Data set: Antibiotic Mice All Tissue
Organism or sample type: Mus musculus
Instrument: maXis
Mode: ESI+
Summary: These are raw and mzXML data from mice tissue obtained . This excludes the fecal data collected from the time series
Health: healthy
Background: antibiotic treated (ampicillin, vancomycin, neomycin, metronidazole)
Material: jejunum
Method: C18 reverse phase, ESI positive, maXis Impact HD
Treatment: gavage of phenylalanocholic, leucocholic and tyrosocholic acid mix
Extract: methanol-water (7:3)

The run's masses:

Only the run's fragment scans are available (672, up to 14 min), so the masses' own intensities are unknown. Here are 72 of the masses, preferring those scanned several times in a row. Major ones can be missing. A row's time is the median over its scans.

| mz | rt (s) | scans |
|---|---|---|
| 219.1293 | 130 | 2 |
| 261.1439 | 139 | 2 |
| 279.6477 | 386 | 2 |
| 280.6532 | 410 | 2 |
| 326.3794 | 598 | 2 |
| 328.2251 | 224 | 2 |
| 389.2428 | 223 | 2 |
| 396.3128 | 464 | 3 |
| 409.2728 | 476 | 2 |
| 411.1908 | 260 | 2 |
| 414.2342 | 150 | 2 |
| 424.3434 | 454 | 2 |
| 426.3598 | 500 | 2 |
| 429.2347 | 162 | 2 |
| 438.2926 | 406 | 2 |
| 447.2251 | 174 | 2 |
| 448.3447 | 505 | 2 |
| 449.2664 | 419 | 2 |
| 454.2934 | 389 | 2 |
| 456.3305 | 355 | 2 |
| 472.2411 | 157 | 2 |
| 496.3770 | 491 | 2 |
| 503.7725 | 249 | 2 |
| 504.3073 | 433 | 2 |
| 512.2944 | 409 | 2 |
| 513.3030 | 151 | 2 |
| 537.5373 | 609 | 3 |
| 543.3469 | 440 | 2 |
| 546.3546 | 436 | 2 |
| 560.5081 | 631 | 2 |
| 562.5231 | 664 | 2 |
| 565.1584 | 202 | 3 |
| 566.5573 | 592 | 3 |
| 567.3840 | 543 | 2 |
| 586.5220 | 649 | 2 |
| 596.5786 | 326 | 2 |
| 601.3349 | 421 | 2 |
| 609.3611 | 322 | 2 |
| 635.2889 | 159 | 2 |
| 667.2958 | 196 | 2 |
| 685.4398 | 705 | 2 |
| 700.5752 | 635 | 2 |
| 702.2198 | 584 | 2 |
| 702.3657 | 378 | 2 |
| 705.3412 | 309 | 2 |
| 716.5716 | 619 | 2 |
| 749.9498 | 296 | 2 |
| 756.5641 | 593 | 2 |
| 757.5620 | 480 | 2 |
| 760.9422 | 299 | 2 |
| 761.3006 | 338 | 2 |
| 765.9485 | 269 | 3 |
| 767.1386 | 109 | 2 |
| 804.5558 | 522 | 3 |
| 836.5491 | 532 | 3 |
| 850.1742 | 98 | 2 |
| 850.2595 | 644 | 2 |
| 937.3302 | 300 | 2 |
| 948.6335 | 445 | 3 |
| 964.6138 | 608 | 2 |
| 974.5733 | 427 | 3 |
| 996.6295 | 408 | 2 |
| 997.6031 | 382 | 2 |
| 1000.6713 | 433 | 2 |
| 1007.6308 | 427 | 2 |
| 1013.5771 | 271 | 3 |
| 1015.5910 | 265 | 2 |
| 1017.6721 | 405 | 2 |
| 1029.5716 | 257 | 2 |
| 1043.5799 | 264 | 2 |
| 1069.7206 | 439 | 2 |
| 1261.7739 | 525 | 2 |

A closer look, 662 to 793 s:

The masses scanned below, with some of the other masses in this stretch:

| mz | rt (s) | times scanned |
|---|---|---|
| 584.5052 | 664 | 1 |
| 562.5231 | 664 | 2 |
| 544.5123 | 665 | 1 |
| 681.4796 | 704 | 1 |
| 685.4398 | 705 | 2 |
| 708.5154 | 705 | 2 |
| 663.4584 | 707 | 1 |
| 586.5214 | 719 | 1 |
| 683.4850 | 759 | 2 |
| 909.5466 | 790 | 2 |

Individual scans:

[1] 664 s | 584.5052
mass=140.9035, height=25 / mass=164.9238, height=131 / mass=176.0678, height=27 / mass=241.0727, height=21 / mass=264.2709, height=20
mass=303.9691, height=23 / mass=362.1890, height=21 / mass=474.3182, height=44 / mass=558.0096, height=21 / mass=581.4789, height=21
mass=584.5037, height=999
The ion is C36H67NNaO3+. Another ion of the same compound would help confirm this.

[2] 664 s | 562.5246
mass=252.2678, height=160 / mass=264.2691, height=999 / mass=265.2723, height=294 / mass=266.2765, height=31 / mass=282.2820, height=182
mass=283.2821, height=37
Tentatively the lipid Cer 36:3;O2 (C36H67NO3, [M+H]+).
Fragment ions: m/z 282.2820 C18H36NO+; m/z 264.2691 C18H34N+; m/z 252.2678 C17H34N+

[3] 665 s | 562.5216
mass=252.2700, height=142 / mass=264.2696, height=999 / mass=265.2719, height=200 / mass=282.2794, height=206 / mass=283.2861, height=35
Tentatively the lipid Cer 36:3;O2 (C36H67NO3, [M+H]+).
Fragment ions: m/z 282.2794 C18H36NO+; m/z 264.2696 C18H34N+; m/z 252.2700 C17H34N+

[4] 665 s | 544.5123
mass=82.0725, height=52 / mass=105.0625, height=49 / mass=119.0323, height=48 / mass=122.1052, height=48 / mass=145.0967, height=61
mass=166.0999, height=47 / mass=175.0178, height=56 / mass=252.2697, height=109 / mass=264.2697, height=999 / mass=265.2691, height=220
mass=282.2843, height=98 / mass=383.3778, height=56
Tentatively the lipid Cer 36:3;O2 (C36H67NO3, [M+H-H2O]+).
Fragment ions: m/z 264.2697 C18H34N+; m/z 252.2697 C17H34N+

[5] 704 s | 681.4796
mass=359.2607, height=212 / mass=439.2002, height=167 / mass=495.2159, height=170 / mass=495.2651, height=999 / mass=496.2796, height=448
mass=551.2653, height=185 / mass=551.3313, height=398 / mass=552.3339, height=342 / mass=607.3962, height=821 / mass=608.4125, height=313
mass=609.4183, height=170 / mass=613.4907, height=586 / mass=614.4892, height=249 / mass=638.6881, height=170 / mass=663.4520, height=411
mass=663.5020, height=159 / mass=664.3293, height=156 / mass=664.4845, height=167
Tentative composition C42H67NO4P+. The selected precursor is its M+1 isotope peak.

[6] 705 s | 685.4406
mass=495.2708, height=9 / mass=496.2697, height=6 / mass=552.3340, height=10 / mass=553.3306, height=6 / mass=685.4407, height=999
[M+Na]+ of C42H63O4P; best candidate, uncertain: Tris(2,4-di-tert-butylphenyl)phosphate, CC(C)(C)c1ccc(OP(=O)(Oc2ccc(C(C)(C)C)cc2C(C)(C)C)Oc2ccc(C(C)(C)C)cc2C(C)(C)C)c(C(C)(C)C)c1. Another ion of the same compound would help confirm this.
Fragment ions: m/z 685.4407 C42H63NaO4P+ precursor; m/z 495.2708 C30H40O4P+

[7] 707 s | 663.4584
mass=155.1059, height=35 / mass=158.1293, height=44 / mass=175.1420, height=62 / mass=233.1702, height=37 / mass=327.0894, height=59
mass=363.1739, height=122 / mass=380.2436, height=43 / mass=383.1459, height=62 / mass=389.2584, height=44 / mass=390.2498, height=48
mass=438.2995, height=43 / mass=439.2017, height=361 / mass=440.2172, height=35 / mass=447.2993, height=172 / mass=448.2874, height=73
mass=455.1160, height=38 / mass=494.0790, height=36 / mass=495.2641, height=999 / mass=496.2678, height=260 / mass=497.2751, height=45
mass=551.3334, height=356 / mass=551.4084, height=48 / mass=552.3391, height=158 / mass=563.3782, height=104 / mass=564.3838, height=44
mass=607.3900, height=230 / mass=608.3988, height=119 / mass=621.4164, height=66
Comes out with scan 6, and together they fit one molecule, C42H63O4P, as [M+Na]+ there and [M+H]+ here. Likely Tris(2,4-di-tert-butylphenyl)phosphate, CC(C)(C)c1ccc(OP(=O)(Oc2ccc(C(C)(C)C)cc2C(C)(C)C)Oc2ccc(C(C)(C)C)cc2C(C)(C)C)c(C(C)(C)C)c1 (C42H63O4P, [M+H]+). Class: Organic phosphoric acids and derivatives.
Ranked candidates for C42H63O4P [M+H]+: Tris(2,4-di-tert-butylphenyl)phosphate, CC(C)(C)c1ccc(OP(=O)(Oc2ccc(C(C)(C)C)cc2C(C)(C)C)Oc2ccc(C(C)(C)C)cc2C(C)(C)C)c(C(C)(C)C)c1: 80%; something else: 20%
Fragment ions: m/z 607.3900 C38H56O4P+; m/z 551.3334 C34H48O4P+; m/z 497.2751 C30H42O4P+; m/z 495.2641 C30H40O4P+; m/z 447.2993 C27H44O3P+; m/z 439.2017 C26H32O4P+

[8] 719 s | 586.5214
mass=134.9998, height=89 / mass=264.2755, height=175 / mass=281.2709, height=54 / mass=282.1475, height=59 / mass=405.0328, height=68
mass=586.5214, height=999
The ion is C38H68NO3+. This scan alone may not settle the call.

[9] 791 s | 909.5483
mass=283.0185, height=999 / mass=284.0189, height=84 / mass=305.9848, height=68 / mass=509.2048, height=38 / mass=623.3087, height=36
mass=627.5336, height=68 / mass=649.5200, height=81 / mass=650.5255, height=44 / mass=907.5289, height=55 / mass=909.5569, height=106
C47H83NaO13P+; most likely C47H83O13P as [M+Na]+. No structure assigned. Class: Glycerophospholipids.

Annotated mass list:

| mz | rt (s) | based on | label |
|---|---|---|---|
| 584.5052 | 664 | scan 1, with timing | probably [M+Na]+ of the molecule that gives 562.5231 (tentatively Cer 36:3;O2) |
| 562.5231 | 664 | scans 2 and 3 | tentatively Cer 36:3;O2, C36H67NO3 [M+H]+ |
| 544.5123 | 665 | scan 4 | tentatively Cer 36:3;O2, C36H67NO3 [M+H-H2O]+ |
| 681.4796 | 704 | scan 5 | perhaps an isotope peak of C42H67NO4P+ |
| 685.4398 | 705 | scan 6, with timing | probably [M+Na]+ of the molecule that gives 663.4584 (likely Tris(2,4-di-tert-butylphenyl)phosphate), usually a lab contaminant |
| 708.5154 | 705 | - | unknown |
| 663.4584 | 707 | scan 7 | likely Tris(2,4-di-tert-butylphenyl)phosphate, C42H63O4P [M+H]+, usually a lab contaminant |
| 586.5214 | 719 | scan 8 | probably C38H68NO3+ |
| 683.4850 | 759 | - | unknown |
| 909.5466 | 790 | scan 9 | probably C47H83O13P [M+Na]+ |

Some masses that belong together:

- At 664 s, 2 masses probably come from one molecule, tentatively Cer 36:3;O2 (C36H67NO3): 562.5231 [M+H]+ and 584.5052 [M+Na]+.
- At 707 s, 2 masses probably come from one molecule, likely Tris(2,4-di-tert-butylphenyl)phosphate (C42H63O4P), usually a lab contaminant: 663.4584 [M+H]+ and 685.4398 [M+Na]+.